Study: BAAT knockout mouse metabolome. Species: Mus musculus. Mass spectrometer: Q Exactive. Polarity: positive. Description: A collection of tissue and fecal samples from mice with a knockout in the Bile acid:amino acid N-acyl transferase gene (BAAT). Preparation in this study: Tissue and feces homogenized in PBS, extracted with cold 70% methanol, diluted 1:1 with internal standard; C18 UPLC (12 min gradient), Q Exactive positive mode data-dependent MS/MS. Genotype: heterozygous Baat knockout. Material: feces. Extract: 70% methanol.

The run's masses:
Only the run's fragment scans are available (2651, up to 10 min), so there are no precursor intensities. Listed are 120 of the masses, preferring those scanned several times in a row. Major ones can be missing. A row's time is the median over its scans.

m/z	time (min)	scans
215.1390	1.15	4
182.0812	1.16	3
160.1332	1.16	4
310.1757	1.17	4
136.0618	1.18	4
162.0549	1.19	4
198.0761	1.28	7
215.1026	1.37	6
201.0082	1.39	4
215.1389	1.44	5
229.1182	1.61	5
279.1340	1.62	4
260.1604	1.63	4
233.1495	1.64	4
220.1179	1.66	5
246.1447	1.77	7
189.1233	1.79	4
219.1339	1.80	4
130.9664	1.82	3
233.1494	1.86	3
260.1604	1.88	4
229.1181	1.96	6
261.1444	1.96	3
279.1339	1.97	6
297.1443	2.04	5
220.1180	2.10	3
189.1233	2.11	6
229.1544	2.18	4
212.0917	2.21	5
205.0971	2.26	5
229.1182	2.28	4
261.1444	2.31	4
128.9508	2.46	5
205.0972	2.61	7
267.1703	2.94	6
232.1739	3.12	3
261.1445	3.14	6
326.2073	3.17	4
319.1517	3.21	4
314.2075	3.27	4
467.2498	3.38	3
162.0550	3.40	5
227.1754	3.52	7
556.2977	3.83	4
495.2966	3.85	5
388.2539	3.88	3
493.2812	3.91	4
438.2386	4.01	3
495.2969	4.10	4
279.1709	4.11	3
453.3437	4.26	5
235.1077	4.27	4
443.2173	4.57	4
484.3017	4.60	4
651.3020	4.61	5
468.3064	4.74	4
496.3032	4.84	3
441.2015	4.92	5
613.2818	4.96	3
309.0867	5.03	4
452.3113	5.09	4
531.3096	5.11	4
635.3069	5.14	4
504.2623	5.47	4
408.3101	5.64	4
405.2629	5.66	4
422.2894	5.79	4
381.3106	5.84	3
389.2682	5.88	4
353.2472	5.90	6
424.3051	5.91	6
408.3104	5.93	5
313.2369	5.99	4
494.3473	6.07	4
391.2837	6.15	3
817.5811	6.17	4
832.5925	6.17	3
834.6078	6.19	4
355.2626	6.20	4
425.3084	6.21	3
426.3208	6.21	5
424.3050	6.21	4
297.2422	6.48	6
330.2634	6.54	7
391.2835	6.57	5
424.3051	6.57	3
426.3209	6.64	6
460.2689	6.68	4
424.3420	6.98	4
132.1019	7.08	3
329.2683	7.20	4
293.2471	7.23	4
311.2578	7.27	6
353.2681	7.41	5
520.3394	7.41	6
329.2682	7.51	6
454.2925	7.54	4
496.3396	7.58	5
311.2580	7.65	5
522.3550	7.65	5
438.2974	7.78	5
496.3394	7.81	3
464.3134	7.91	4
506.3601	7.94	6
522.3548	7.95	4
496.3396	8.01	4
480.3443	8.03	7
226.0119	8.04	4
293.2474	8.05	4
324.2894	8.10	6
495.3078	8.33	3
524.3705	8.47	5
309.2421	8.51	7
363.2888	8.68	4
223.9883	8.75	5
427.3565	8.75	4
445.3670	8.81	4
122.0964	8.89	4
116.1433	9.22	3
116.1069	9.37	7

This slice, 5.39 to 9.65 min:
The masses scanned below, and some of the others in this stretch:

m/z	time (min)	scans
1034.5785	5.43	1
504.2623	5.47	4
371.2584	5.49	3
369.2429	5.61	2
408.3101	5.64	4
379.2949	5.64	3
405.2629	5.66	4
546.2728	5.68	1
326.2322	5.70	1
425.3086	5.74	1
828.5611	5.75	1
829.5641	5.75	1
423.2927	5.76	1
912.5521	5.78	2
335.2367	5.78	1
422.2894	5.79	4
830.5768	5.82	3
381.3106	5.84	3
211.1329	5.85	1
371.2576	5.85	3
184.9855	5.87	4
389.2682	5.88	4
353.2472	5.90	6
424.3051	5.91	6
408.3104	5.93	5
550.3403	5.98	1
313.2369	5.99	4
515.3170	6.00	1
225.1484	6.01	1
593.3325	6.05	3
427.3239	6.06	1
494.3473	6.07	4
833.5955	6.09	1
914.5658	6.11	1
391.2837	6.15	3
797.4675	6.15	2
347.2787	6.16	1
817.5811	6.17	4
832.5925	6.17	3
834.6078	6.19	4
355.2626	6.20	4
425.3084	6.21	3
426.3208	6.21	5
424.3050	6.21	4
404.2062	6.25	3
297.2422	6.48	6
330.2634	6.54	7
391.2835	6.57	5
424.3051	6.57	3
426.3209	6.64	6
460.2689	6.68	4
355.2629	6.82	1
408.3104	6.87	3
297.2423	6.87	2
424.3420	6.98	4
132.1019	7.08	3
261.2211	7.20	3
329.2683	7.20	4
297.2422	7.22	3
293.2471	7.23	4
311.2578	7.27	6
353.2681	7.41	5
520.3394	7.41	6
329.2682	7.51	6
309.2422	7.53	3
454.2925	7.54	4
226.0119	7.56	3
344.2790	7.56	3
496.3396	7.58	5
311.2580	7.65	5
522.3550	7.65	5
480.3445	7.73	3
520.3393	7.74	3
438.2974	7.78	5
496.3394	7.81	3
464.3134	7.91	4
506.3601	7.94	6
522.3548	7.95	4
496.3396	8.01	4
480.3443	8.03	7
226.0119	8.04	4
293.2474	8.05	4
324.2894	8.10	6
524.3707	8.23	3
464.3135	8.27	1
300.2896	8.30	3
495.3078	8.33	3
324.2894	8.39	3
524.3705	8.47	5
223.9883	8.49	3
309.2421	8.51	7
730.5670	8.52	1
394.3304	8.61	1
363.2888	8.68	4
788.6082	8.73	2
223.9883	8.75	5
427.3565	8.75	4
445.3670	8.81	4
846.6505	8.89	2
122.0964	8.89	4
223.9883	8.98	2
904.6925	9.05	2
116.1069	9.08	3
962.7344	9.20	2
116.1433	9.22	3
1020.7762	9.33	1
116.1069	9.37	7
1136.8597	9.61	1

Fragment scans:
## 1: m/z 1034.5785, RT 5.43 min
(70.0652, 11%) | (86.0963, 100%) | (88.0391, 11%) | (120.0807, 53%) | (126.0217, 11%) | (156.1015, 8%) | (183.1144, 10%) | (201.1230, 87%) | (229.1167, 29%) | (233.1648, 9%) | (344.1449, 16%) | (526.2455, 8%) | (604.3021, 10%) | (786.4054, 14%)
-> Tentative composition C49H80N9O15+. Confidence 0.59.
Peak formulas, by exact mass:
  70.0652 C4H8N+
  86.0963 C5H12N+
  88.0391 C3H6NO2+
  120.0807 C8H10N+
  156.1015 C8H14NO2+
  201.1230 C9H17N2O3+
  229.1167 C8H15N5O3+•
  233.1648 C14H21N2O+
  344.1449 C14H22N3O7+
  786.4054 C42H60NO13+

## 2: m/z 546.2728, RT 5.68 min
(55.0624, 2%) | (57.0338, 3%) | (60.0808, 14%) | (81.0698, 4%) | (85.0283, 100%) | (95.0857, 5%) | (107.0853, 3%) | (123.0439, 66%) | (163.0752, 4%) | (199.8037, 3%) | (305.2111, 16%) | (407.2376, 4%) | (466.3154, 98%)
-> Ion C26H44NO9S+, likely [M+H]+ of C26H43NO9S; structure open. Confidence 0.97.
Possible structures for C26H43NO9S [M+H]+ (probability):
  C[N+](C)(C)CC(CC(=O)[O-])OC(=O)CCCCCCCCCCCCc1cc(O)cc(OS(=O)(=O)O)c1 (in silico), p=0.22
  not listed, p=0.78
Peak formulas, by exact mass:
  60.0808 C3H10N+
  81.0698 C6H9+
  85.0283 C4H5O2+
  95.0857 C7H11+
  123.0439 C7H7O2+
  163.0752 C10H11O2+
  305.2111 C19H29O3+
  466.3154 C26H44NO6+ loss of SO3

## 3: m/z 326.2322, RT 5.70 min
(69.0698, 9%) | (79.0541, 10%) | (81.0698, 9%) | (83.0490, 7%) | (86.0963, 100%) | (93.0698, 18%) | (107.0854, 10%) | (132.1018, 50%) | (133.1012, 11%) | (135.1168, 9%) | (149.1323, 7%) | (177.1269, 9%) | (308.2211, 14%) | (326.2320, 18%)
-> Ion C18H32NO4+, likely [M+H]+ of C18H31NO4; structure open. Confidence 0.70.
Possible structures for C18H31NO4 [M+H]+ (probability):
  N-<9,10-dihydrojasmonoyl>-(S)-isoleucine, CCCCCC1C(=O)CCC1CC(=O)NC(C(=O)O)C(C)CC, p=0.21
  not listed, p=0.79
Peak formulas, by exact mass:
  69.0698 C5H9+
  79.0541 C6H7+
  81.0698 C6H9+
  83.0490 C5H7O+
  86.0963 C5H12N+
  93.0698 C7H9+
  107.0854 C8H11+
  132.1018 C6H14NO2+ loss of C12H18O2
  133.1012 C10H13+ loss of C8H19NO4
  135.1168 C10H15+ loss of C8H17NO4
  149.1323 C11H17+ loss of C7H15NO4
  177.1269 C12H17O+ loss of C6H15NO3
  308.2211 C18H30NO3+ loss of H2O
  326.2320 C18H32NO4+ precursor

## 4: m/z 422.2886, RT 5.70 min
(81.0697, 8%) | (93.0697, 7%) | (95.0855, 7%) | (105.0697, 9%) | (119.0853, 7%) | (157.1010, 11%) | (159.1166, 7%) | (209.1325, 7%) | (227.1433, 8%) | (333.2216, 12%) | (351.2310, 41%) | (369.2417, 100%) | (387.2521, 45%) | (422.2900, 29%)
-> Tentative composition C24H40NO5+. Confidence 0.71. Likely class: Steroids and steroid derivatives.
Peak formulas, by exact mass:
  81.0697 C6H9+
  93.0697 C7H9+
  95.0855 C7H11+
  105.0697 C8H9+
  119.0853 C9H11+
  157.1010 C12H13+
  159.1166 C12H15+
  209.1325 C16H17+
  227.1433 C16H19O+
  333.2216 C24H29O+
  351.2310 C24H31O2+
  369.2417 C24H33O3+ loss of 2 H2O + NH3
  387.2521 C24H35O4+ loss of H2O + NH3
  422.2900 C24H40NO5+ precursor

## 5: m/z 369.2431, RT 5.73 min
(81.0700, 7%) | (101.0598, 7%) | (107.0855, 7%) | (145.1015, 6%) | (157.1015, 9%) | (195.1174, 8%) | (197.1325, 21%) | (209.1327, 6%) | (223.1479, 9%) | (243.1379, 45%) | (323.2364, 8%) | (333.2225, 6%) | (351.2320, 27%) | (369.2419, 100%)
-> The ion is C24H33O3+. May be an in-source fragment. Confidence 1.00.
Peak formulas, by exact mass:
  81.0700 C6H9+
  101.0598 C5H9O2+
  107.0855 C8H11+
  145.1015 C11H13+
  157.1015 C12H13+
  195.1174 C15H15+ loss of C9H18O3
  197.1325 C15H17+ loss of C9H16O3
  209.1327 C16H17+ loss of C8H16O3
  223.1479 C17H19+ loss of C7H14O3
  243.1379 C16H19O2+ loss of C8H14O
  323.2364 C23H31O+ loss of CH2O2
  351.2320 C24H31O2+ loss of H2O
  369.2419 C24H33O3+ precursor

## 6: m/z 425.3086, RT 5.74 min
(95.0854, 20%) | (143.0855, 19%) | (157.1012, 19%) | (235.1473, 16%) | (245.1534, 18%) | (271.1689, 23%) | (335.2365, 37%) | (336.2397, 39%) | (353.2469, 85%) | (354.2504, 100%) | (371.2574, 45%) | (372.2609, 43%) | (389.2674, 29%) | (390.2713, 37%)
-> The ion is C24H42NO5+. The selected precursor is its M+1 isotope peak. Confidence 0.98.

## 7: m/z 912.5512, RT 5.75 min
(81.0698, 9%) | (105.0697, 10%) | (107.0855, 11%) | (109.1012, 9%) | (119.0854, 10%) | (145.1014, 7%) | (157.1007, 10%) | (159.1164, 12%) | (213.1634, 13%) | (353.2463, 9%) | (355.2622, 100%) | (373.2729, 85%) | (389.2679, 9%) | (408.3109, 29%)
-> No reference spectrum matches. No formula scored well. By mass alone: 159.1164 C12H15+, 157.1007 C12H13+, 145.1014 C11H13+, 119.0854 C9H11+, 109.1012 C8H13+, 107.0855 C8H11+, 105.0697 C8H9+, 81.0698 C6H9+.

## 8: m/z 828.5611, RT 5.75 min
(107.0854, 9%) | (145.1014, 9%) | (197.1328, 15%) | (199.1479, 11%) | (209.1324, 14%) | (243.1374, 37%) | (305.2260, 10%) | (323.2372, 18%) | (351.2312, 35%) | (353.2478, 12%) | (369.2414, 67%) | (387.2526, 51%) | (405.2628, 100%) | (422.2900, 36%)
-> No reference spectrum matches. No formula scored well. By mass alone: 145.1014 C11H13+, 107.0854 C8H11+.

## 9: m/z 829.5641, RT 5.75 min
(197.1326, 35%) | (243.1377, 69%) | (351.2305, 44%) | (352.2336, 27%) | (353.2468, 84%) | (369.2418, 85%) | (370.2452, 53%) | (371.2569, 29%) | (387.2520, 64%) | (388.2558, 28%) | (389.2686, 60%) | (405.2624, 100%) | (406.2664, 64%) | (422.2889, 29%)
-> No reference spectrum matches. No formula scored well.

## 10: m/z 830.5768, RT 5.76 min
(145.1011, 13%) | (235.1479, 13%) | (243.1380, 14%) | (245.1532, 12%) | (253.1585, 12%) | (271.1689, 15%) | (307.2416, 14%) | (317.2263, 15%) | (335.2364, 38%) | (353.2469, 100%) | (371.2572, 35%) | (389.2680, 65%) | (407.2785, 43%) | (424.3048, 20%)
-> [2M+NH4]+ of C24H38O5; best candidate, uncertain: 3-alpha-7-beta-12-keto, CC(CCC(=O)O)C1CCC2C3C(O)CC4CC(O)CCC4(C)C3CC(=O)C12C. This ion alone may not settle the call. Confidence 0.56.
Peak formulas, by exact mass:
  145.1011 C11H13+
  235.1479 C18H19+
  243.1380 C16H19O2+
  245.1532 C16H21O2+
  253.1585 C18H21O+
  271.1689 C18H23O2+
  307.2416 C23H31+
  317.2263 C24H29+
  335.2364 C24H31O+
  353.2469 C24H33O2+
  371.2572 C24H35O3+
  389.2680 C24H37O4+
  407.2785 C24H39O5+
  424.3048 C24H42NO5+

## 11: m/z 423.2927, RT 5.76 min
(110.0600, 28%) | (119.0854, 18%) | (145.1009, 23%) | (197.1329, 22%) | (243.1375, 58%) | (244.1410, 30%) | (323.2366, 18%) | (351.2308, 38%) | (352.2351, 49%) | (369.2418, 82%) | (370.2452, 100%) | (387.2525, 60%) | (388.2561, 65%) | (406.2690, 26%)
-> Tentative composition C24H40NO5+. The selected precursor is its M+1 isotope peak. Confidence 0.89.

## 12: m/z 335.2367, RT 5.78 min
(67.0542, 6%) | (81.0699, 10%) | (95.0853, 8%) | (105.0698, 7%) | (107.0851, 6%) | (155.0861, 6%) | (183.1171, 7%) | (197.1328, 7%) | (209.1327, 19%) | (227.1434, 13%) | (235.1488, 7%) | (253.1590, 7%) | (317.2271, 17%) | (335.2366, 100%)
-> Tentative composition C24H31O+. Confidence 0.85.
Peak formulas, by exact mass:
  67.0542 C5H7+
  81.0699 C6H9+
  95.0853 C7H11+
  105.0698 C8H9+
  107.0851 C8H11+
  155.0861 C12H11+ loss of C12H20O
  183.1171 C14H15+ loss of C10H16O
  197.1328 C15H17+ loss of C9H14O
  209.1327 C16H17+ loss of C8H14O
  227.1434 C16H19O+ loss of C8H12
  235.1488 C18H19+ loss of C6H12O
  253.1590 C18H21O+ loss of C6H10
  317.2271 C24H29+ loss of H2O
  335.2366 C24H31O+ precursor

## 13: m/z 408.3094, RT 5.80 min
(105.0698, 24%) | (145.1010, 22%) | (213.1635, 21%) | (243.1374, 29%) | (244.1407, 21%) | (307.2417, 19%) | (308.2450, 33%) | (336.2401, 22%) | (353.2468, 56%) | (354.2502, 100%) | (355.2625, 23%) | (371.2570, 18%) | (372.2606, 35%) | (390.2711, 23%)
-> The ion is C24H42NO4+. This scan alone may not settle the call. Some main peaks are unassigned, so the spectrum may be mixed.

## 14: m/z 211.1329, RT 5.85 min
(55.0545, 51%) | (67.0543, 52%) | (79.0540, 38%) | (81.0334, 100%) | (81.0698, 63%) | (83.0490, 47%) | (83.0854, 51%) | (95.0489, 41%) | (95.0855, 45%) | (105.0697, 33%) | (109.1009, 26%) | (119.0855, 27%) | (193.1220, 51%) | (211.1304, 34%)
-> The ion is C12H19O3+. Confidence 1.00.
Peak formulas, by exact mass:
  55.0545 C4H7+ loss of C8H12O3
  67.0543 C5H7+ loss of C7H12O3
  79.0540 C6H7+ loss of C6H12O3
  81.0334 C5H5O+ loss of C7H14O2
  81.0698 C6H9+ loss of C6H10O3
  83.0490 C5H7O+ loss of C7H12O2
  83.0854 C6H11+ loss of C6H8O3
  95.0489 C6H7O+ loss of C6H12O2
  95.0855 C7H11+ loss of C5H8O3
  105.0697 C8H9+ loss of C4H10O3
  109.1009 C8H13+ loss of C4H6O3
  119.0855 C9H11+ loss of C3H8O3
  193.1220 C12H17O2+ loss of H2O
  211.1304 C12H19O3+ precursor

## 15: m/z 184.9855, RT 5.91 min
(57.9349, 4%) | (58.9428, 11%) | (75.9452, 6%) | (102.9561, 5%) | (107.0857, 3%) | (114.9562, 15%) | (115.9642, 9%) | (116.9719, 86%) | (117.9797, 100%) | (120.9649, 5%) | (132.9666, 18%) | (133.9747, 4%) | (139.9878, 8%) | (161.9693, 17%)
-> Reads as inorganic or metal-containing ion. Confidence 0.80.

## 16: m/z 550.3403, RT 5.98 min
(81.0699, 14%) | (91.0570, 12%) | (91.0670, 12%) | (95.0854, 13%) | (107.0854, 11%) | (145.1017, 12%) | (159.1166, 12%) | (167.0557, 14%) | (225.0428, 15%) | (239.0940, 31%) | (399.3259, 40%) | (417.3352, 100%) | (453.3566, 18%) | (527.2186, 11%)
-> The ion is C27H52NO8S+.

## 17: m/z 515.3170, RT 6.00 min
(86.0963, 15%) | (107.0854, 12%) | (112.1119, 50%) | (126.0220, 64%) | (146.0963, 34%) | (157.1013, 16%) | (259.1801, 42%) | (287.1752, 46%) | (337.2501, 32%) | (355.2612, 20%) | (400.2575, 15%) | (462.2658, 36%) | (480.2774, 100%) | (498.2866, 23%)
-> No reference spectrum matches. No formula scored well. By mass alone: 157.1013 C12H13+, 146.0963 C10H12N+, 112.1119 C7H14N+, 107.0854 C8H11+, 86.0963 C5H12N+. Possible markers: 86.0963 (leucine or isoleucine immonium).

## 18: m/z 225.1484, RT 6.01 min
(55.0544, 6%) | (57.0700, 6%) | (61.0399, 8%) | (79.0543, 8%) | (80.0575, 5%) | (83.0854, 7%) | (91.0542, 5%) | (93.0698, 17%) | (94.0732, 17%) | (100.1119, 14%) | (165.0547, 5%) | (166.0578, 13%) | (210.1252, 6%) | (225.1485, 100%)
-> Ion C13H21O3+, likely [M+H]+ of C13H20O3; structure open.

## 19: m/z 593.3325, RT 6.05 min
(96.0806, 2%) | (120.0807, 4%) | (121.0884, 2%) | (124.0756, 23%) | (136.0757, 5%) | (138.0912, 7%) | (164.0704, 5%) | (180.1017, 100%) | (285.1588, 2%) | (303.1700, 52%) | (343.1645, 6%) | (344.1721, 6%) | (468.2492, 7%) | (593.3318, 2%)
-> [M+H]+ of C33H44N4O6, probably Urobilinogen, CCC1=C(C)C(Cc2[nH]c(Cc3[nH]c(CC4NC(=O)C(C)=C4CC)c(C)c3CCC(=O)O)c(CCC(=O)O)c2C)NC1=O. Confidence 0.71. Likely class: Tetrapyrroles and derivatives.
Possible structures for C33H44N4O6 [M+H]+ (probability):
  Urobilinogen, CCC1=C(C)C(Cc2[nH]c(Cc3[nH]c(CC4NC(=O)C(C)=C4CC)c(C)c3CCC(=O)O)c(CCC(=O)O)c2C)NC1=O, p=0.71
  CCC1=C(C)C(Cc2[nH]c(Cc3[nH]c(CC4NC(=O)C(CC)=C4C)c(C)c3CCC(=O)O)c(CCC(=O)O)c2C)NC1=O, p=0.06
  not listed, p=0.23
Peak formulas, by exact mass:
  120.0807 C8H10N+
  124.0756 C7H10NO+
  136.0757 C8H10NO+
  138.0912 C8H12NO+
  164.0704 C9H10NO2+
  180.1017 C10H14NO2+
  303.1700 C17H23N2O3+
  343.1645 C19H23N2O4+
  468.2492 C26H34N3O5+ loss of C7H11NO
  593.3318 C33H45N4O6+ precursor

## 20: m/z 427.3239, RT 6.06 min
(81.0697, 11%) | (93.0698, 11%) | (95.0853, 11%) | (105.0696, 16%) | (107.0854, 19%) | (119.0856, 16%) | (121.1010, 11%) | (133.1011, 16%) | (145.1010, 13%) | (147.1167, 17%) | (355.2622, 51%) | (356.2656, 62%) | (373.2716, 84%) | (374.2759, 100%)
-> The ion is C24H44NO5+. The selected precursor is its M+1 isotope peak.

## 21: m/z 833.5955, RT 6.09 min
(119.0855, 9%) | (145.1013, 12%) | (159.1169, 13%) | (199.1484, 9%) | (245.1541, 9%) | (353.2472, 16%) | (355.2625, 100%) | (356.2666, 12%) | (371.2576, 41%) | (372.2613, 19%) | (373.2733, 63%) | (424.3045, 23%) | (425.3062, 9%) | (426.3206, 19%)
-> Tentative composition C48H82NO10+. The selected precursor is its M+1 isotope peak. Confidence 0.81.

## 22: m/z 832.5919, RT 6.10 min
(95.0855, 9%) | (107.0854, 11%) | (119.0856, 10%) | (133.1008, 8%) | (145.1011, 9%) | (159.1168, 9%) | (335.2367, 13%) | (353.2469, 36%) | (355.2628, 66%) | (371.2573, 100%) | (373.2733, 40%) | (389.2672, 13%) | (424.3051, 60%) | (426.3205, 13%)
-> Tentative composition C48H82NO10+. Confidence 0.82. Likely class: Steroids and steroid derivatives.
Peak formulas, by exact mass:
  95.0855 C7H11+
  107.0854 C8H11+
  119.0856 C9H11+
  133.1008 C10H13+
  145.1011 C11H13+
  159.1168 C12H15+
  335.2367 C24H31O+
  353.2469 C24H33O2+
  355.2628 C24H35O2+
  371.2573 C24H35O3+
  373.2733 C24H37O3+
  389.2672 C24H37O4+
  424.3051 C24H42NO5+
  426.3205 C24H44NO5+

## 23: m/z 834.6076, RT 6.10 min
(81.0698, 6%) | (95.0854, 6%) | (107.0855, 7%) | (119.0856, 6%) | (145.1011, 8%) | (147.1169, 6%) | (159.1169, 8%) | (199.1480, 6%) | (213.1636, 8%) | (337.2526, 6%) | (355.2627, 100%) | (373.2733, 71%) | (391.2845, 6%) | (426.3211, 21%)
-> [2M+NH4]+ of C24H40O5; best candidate, uncertain: cholic acid, CC(CCC(=O)O)C1CCC2C3C(O)CC4CC(O)CCC4(C)C3CC(O)C12C. This ion alone may not settle the call. Confidence 0.53.
Peak formulas, by exact mass:
  81.0698 C6H9+
  95.0854 C7H11+
  107.0855 C8H11+
  119.0856 C9H11+
  145.1011 C11H13+
  147.1169 C11H15+
  159.1169 C12H15+
  199.1480 C15H19+
  213.1636 C16H21+
  337.2526 C24H33O+
  355.2627 C24H35O2+
  373.2733 C24H37O3+
  391.2845 C24H39O4+
  426.3211 C24H44NO5+

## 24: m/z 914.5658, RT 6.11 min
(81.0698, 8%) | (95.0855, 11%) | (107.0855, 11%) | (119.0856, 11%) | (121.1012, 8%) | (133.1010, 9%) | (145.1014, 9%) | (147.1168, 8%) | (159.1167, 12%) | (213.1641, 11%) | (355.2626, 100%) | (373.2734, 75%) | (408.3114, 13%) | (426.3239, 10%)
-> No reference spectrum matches. No formula scored well. By mass alone: 159.1167 C12H15+, 147.1168 C11H15+, 145.1014 C11H13+, 133.1010 C10H13+, 121.1012 C9H13+, 119.0856 C9H11+, 107.0855 C8H11+, 95.0855 C7H11+, 81.0698 C6H9+.

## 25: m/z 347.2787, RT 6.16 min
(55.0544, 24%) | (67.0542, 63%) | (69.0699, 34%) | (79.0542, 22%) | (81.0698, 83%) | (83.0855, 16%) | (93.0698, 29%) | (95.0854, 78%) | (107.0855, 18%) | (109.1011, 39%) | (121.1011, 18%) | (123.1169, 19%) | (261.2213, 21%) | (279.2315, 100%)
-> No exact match. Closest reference: Methyl 12-hydroxyoctadecanoate, CCCCCCC(O)CCCCCCCCCCC(=O)OC ([M+H]+ 315.2894), shifted by +31.9898 (+O2). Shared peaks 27, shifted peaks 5. Ion C19H39O5+, neutral C19H38O5. The formula is firmer than the structure.
Peak formulas, by exact mass:
  55.0544 C4H7+
  67.0542 C5H7+
  69.0699 C5H9+
  79.0542 C6H7+
  81.0698 C6H9+
  83.0855 C6H11+
  93.0698 C7H9+
  95.0854 C7H11+
  107.0855 C8H11+
  109.1011 C8H13+
  121.1011 C9H13+
  123.1169 C9H15+
  279.2315 C18H31O2+

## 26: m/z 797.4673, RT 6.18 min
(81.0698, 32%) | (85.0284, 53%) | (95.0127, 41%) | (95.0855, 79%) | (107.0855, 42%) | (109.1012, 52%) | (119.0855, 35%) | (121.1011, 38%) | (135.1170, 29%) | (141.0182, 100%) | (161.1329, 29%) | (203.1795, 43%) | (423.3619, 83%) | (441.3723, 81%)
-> [M+H]+ of C42H68O14; a weak lead is Soyasaponin III, CC1(C)CC(O)C2(C)CCC3(C)C(=CCC4C5(C)CCC(OC6OC(C(=O)O)C(O)C(O)C6OC6OC(CO)C(O)C(O)C6O)C(C)(CO)C5CCC43C)C2C1 or something close to it. Confidence 0.52.
Possible structures for C42H68O14 [M+H]+ (probability):
  Soyasaponin III, CC1(C)CC(O)C2(C)CCC3(C)C(=CCC4C5(C)CCC(OC6OC(C(=O)O)C(O)C(O)C6OC6OC(CO)C(O)C(O)C6O)C(C)(CO)C5CCC43C)C2C1, p=0.29
  not listed, p=0.71
Peak formulas, by exact mass:
  81.0698 C6H9+
  85.0284 C4H5O2+
  95.0127 C5H3O2+
  95.0855 C7H11+
  107.0855 C8H11+
  109.1012 C8H13+
  119.0855 C9H11+
  121.1011 C9H13+
  135.1170 C10H15+
  141.0182 C6H5O4+
  161.1329 C12H17+
  203.1795 C15H23+
  423.3619 C30H47O+
  441.3723 C30H49O2+

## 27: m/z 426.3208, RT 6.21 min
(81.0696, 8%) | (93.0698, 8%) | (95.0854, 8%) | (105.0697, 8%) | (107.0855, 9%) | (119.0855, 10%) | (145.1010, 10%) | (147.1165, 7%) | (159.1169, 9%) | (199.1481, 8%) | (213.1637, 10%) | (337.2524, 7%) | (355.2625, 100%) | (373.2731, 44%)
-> Appears at about the same time as scan 23, and together they fit one molecule, C24H40O5, as [2M+NH4]+ there and [M+NH4]+ here. Putatively cholic acid (C24H40O5, [M+NH4]+): CC(CCC(=O)O)C1CCC2C3C(O)CC4CC(O)CCC4(C)C3CC(O)C12C No standard was run, so an isomer is possible.
Peak formulas, by exact mass:
  81.0696 C6H9+
  93.0698 C7H9+
  95.0854 C7H11+
  105.0697 C8H9+
  107.0855 C8H11+
  119.0855 C9H11+
  145.1010 C11H13+
  147.1165 C11H15+
  159.1169 C12H15+
  199.1481 C15H19+
  213.1637 C16H21+
  337.2524 C24H33O+
  355.2625 C24H35O2+
  373.2731 C24H37O3+ loss of 2 H2O + NH3

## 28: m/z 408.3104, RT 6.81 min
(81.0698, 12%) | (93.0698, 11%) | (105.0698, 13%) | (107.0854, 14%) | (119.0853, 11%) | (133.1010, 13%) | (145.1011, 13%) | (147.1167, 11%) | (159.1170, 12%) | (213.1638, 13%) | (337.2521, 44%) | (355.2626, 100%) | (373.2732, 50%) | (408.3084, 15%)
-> The ion is C24H42NO4+. Confidence 1.00. Likely class: Steroids and steroid derivatives.
Possible structures for C24H38O4 [M+NH4]+ (probability):
  Apocholic acid, CC(CCC(=O)O)C1CCC2=C3CCC4CC(O)CCC4(C)C3CC(O)C21C, p=0.37
  7alpha-hydroxy-3-oxo-5beta-cholan-24-oate, CC(CCC(=O)O)C1CCC2C3C(O)CC4CC(=O)CCC4(C)C3CCC12C, p=0.07
  not listed, p=0.56
Peak formulas, by exact mass:
  81.0698 C6H9+
  93.0698 C7H9+
  105.0698 C8H9+
  107.0854 C8H11+
  119.0853 C9H11+
  133.1010 C10H13+
  145.1011 C11H13+
  147.1167 C11H15+
  159.1170 C12H15+
  213.1638 C16H21+
  337.2521 C24H33O+
  355.2626 C24H35O2+ loss of 2 H2O + NH3
  373.2732 C24H37O3+ loss of H2O + NH3
  408.3084 C24H42NO4+ precursor

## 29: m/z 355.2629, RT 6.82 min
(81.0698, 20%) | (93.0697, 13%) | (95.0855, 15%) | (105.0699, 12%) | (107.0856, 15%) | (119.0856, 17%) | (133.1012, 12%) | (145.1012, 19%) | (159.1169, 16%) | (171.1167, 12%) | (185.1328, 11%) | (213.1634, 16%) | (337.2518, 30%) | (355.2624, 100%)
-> The ion is C24H35O2+. May be an in-source fragment. Confidence 1.00.
Peak formulas, by exact mass:
  81.0698 C6H9+
  93.0697 C7H9+
  95.0855 C7H11+
  105.0699 C8H9+
  107.0856 C8H11+
  119.0856 C9H11+
  133.1012 C10H13+
  145.1012 C11H13+
  159.1169 C12H15+ loss of C12H20O2
  171.1167 C13H15+ loss of C11H20O2
  185.1328 C14H17+ loss of C10H18O2
  213.1634 C16H21+ loss of C8H14O2
  337.2518 C24H33O+ loss of H2O
  355.2624 C24H35O2+ precursor

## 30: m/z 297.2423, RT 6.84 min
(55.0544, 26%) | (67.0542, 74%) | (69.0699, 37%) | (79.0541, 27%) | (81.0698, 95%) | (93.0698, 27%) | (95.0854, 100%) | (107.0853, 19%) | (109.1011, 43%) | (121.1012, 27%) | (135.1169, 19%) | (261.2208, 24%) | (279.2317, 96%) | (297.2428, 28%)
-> The ion is C18H33O3+. Confidence 1.00.
Peak formulas, by exact mass:
  55.0544 C4H7+
  67.0542 C5H7+
  69.0699 C5H9+
  79.0541 C6H7+
  81.0698 C6H9+
  93.0698 C7H9+
  95.0854 C7H11+
  107.0853 C8H11+ loss of C10H22O3
  109.1011 C8H13+ loss of C10H20O3
  121.1012 C9H13+ loss of C9H20O3
  135.1169 C10H15+ loss of C8H18O3
  261.2208 C18H29O+ loss of 2 H2O
  279.2317 C18H31O2+ loss of H2O
  297.2428 C18H33O3+ precursor

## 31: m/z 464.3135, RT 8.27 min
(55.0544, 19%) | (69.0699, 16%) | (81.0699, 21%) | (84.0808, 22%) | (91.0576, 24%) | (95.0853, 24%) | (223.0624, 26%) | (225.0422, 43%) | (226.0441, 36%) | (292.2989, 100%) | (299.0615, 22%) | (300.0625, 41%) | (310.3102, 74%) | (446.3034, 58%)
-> Probably LPE O-18:2, C23H46NO6P, as [M+H]+. Confidence 0.84.
Peak formulas, by exact mass:
  55.0544 C4H7+
  69.0699 C5H9+
  81.0699 C6H9+
  84.0808 C5H10N+
  95.0853 C7H11+
  292.2989 C20H38N+ loss of C3H9O6P
  310.3102 C20H40NO+ loss of C3H7O5P
  446.3034 C23H45NO5P+ loss of H2O

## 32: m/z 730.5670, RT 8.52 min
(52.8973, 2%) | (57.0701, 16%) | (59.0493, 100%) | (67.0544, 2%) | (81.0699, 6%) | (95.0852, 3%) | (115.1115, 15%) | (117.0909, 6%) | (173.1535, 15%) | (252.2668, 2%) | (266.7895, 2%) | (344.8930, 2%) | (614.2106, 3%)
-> Ion C37H80NO12+, likely [M+NH4]+ of C37H76O12; structure open. Confidence 0.88. Likely class: Organooxygen compounds.
Possible structures for C37H76O12 [M+NH4]+ (probability):
  CCCCOCC(C)OCC(C)OCC(C)OCC(C)OCC(C)OCC(C)OCC(C)OCC(C)OCC(C)OCC(C)OCC(C)O, p=0.35
  CCCCOC(C)COC(C)COC(C)COC(C)COC(C)COC(C)COC(C)COC(C)COC(C)COC(C)COC(C)CO, p=0.20
  CCCCOCCCOCCCOCCCOCCCOCCCOCCCOCCCOCCCOCCCOCCCOCCCO, p=0.03
  not listed, p=0.42
Peak formulas, by exact mass:
  57.0701 C4H9+
  59.0493 C3H7O+
  81.0699 C6H9+
  115.1115 C7H15O+
  117.0909 C6H13O2+
  173.1535 C10H21O2+

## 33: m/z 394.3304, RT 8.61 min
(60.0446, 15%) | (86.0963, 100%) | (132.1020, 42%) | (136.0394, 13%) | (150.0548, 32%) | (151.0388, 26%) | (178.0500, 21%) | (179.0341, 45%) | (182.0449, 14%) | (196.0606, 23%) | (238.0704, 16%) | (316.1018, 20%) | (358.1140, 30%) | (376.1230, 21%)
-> A weak lead: FA 18:2 amide of leucine, C24H43NO3, [M+H]+. This scan alone may not settle the call. Confidence 0.55.
Peak formulas, by exact mass:
  60.0446 C2H6NO+
  86.0963 C5H12N+
  132.1020 C6H14NO2+
  136.0394 C7H6NO2+
  150.0548 C8H8NO2+
  151.0388 C8H7O3+

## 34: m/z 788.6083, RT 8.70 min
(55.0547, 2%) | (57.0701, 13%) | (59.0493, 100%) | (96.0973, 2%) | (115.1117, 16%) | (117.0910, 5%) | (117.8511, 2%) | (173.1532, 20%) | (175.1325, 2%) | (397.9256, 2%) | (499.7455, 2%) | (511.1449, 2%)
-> Ion C40H86NO13+, likely [M+NH4]+ of C40H82O13; structure open. Confidence 0.87.
Possible structures for C40H82O13 [M+NH4]+ (probability):
  CCCCOCC(C)OCC(C)OCC(C)OCC(C)OCC(C)OCC(C)OCC(C)OCC(C)OCC(C)OCC(C)OCC(C)OCC(C)O, p=0.40
  CCCCOC(C)COC(C)COC(C)COC(C)COC(C)COC(C)COC(C)COC(C)COC(C)COC(C)COC(C)COC(C)CO, p=0.26
  not listed, p=0.34
Peak formulas, by exact mass:
  57.0701 C4H9+
  59.0493 C3H7O+
  115.1117 C7H15O+
  117.0910 C6H13O2+
  173.1532 C10H21O2+

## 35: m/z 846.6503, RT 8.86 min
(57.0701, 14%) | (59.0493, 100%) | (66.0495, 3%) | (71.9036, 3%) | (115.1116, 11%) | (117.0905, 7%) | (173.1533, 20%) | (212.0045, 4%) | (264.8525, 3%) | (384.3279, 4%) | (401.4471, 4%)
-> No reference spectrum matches. No formula scored well. By mass alone: 173.1533 C10H21O2+, 117.0905 C6H13O2+, 115.1116 C7H15O+, 59.0493 C3H7O+, 57.0701 C4H9+.

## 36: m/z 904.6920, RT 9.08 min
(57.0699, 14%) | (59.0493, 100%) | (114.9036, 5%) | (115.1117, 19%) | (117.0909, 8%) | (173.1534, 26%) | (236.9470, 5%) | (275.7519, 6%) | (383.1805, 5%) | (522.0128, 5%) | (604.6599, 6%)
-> Tentative composition C46H98NO15+. Confidence 0.59.
Peak formulas, by exact mass:
  57.0699 C4H9+
  59.0493 C3H7O+
  115.1117 C7H15O+
  117.0909 C6H13O2+
  173.1534 C10H21O2+

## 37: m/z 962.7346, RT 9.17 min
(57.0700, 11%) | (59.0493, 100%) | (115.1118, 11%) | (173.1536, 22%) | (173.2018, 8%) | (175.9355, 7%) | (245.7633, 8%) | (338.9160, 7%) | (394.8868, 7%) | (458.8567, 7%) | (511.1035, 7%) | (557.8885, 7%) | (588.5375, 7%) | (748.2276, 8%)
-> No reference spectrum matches. No formula scored well. By mass alone: 173.1536 C10H21O2+, 115.1118 C7H15O+, 59.0493 C3H7O+, 57.0700 C4H9+.

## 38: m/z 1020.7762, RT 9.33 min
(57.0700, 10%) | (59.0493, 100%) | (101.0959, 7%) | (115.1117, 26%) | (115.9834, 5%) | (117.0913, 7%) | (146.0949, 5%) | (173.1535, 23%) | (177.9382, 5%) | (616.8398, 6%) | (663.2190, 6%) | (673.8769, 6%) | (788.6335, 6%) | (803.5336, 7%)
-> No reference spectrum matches. No formula scored well. By mass alone: 173.1535 C10H21O2+, 117.0913 C6H13O2+, 115.1117 C7H15O+, 101.0959 C6H13O+, 59.0493 C3H7O+, 57.0700 C4H9+.

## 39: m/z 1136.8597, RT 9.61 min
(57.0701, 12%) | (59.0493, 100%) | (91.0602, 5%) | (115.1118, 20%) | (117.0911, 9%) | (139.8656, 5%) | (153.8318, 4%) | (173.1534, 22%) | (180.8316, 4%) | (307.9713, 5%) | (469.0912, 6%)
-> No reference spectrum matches. No formula scored well. By mass alone: 173.1534 C10H21O2+, 117.0911 C6H13O2+, 115.1118 C7H15O+, 59.0493 C3H7O+, 57.0701 C4H9+.

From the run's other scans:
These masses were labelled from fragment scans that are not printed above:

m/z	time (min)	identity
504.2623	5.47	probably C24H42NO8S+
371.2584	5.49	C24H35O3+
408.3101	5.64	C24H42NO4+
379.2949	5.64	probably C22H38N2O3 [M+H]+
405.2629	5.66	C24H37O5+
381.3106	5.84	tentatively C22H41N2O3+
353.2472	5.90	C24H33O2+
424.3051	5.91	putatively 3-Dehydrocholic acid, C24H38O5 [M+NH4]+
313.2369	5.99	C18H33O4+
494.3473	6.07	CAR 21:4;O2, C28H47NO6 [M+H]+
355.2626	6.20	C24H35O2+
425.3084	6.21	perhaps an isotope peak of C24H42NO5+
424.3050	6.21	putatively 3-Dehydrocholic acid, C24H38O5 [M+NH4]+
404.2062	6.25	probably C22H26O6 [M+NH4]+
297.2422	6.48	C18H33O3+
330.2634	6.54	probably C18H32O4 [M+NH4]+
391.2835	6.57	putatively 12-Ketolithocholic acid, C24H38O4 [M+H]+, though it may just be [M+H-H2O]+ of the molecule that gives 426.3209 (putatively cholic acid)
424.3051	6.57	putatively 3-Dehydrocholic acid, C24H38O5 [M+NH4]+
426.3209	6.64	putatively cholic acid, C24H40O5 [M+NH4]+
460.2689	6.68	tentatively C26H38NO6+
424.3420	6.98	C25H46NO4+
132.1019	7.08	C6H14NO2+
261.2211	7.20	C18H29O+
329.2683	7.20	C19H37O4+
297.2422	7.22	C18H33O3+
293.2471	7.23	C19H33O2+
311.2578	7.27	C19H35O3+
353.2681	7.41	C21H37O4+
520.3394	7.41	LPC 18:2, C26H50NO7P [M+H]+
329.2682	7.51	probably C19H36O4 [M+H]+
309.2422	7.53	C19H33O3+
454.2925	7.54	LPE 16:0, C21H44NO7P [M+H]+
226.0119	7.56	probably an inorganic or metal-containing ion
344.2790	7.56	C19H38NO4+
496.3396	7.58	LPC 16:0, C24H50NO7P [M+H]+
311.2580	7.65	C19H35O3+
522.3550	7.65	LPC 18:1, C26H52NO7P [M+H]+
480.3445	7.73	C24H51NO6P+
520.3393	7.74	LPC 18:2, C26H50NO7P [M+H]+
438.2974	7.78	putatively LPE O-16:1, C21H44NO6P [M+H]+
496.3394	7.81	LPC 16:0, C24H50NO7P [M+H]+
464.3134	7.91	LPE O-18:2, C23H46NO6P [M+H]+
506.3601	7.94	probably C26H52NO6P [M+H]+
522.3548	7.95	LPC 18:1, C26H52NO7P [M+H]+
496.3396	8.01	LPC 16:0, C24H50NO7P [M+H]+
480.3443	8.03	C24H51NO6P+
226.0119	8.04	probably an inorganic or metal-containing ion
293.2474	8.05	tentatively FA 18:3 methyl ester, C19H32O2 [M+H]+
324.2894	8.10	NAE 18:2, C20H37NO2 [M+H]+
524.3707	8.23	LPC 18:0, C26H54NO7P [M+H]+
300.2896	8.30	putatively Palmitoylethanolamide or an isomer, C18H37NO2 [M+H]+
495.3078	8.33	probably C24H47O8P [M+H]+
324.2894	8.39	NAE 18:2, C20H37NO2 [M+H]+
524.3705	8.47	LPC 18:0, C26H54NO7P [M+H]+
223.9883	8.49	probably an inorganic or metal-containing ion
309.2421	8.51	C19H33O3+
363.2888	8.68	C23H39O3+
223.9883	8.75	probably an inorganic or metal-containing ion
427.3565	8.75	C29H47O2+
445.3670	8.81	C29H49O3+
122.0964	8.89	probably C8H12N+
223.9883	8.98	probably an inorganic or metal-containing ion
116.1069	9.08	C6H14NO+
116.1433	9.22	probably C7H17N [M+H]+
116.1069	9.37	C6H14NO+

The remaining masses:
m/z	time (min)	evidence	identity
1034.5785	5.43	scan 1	tentatively C49H80N9O15+
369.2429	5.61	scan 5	C24H33O3+
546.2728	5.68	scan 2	probably C26H43NO9S [M+H]+
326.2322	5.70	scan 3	probably C18H31NO4 [M+H]+
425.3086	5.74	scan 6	perhaps an isotope peak of C24H42NO5+
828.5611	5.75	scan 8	unknown
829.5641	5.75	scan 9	unknown
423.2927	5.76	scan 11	perhaps an isotope peak of C24H40NO5+
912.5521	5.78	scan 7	unknown
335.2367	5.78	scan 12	tentatively C24H31O+
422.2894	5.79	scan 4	tentatively C24H40NO5+
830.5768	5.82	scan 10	tentatively 3-alpha-7-beta-12-keto, C24H38O5 [2M+NH4]+
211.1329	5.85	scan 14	C12H19O3+
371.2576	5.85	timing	probably [M+H-2H2O]+ of the molecule that gives 424.3051 (putatively 3-Dehydrocholic acid)
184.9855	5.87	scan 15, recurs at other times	probably an inorganic or metal-containing ion (perhaps background, or a peak's tail)
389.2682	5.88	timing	probably [M+H-H2O]+ of the molecule that gives 424.3051 (putatively 3-Dehydrocholic acid)
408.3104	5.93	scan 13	probably C24H42NO4+ (the spectrum may be mixed)
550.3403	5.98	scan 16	probably C27H52NO8S+
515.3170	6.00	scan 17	unknown
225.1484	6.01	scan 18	probably C13H20O3 [M+H]+
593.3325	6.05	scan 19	likely Urobilinogen, C33H44N4O6 [M+H]+
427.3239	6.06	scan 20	perhaps an isotope peak of C24H44NO5+
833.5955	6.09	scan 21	perhaps an isotope peak of C48H82NO10+
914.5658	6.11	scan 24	unknown
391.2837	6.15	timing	probably [M+H-H2O]+ of the molecule that gives 426.3208 (putatively cholic acid)
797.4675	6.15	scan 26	tentatively Soyasaponin III or an isomer, C42H68O14 [M+H]+
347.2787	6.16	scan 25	probably C19H38O5 [M+H]+
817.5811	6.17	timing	probably [2M+H]+ of the molecule that gives 426.3208 (putatively cholic acid)
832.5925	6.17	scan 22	tentatively C48H82NO10+
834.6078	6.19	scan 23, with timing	probably [2M+NH4]+ of the molecule that gives 426.3208 (putatively cholic acid)
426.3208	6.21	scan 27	putatively cholic acid, C24H40O5 [M+NH4]+
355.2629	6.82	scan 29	C24H35O2+
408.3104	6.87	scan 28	C24H42NO4+
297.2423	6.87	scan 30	C18H33O3+
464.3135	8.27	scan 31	likely LPE O-18:2, C23H46NO6P [M+H]+
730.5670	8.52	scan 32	probably C37H76O12 [M+NH4]+
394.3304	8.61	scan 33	tentatively FA 18:2 amide of leucine, C24H43NO3 [M+H]+
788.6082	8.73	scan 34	probably C40H82O13 [M+NH4]+
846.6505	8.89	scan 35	unknown
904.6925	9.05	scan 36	tentatively C46H98NO15+
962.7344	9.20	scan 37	unknown
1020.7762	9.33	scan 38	unknown
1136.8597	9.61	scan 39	unknown

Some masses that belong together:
- At 5.91 min, 3 masses probably come from one molecule, putatively 3-Dehydrocholic acid (C24H38O5): 424.3051 [M+NH4]+, 389.2682 [M+H-H2O]+ and 371.2576 [M+H-2H2O]+.
- At 6.21 min, 4 masses probably come from one molecule, putatively cholic acid (C24H40O5): 426.3208 [M+NH4]+, 391.2837 [M+H-H2O]+, 817.5811 [2M+H]+ and 834.6078 [2M+NH4]+.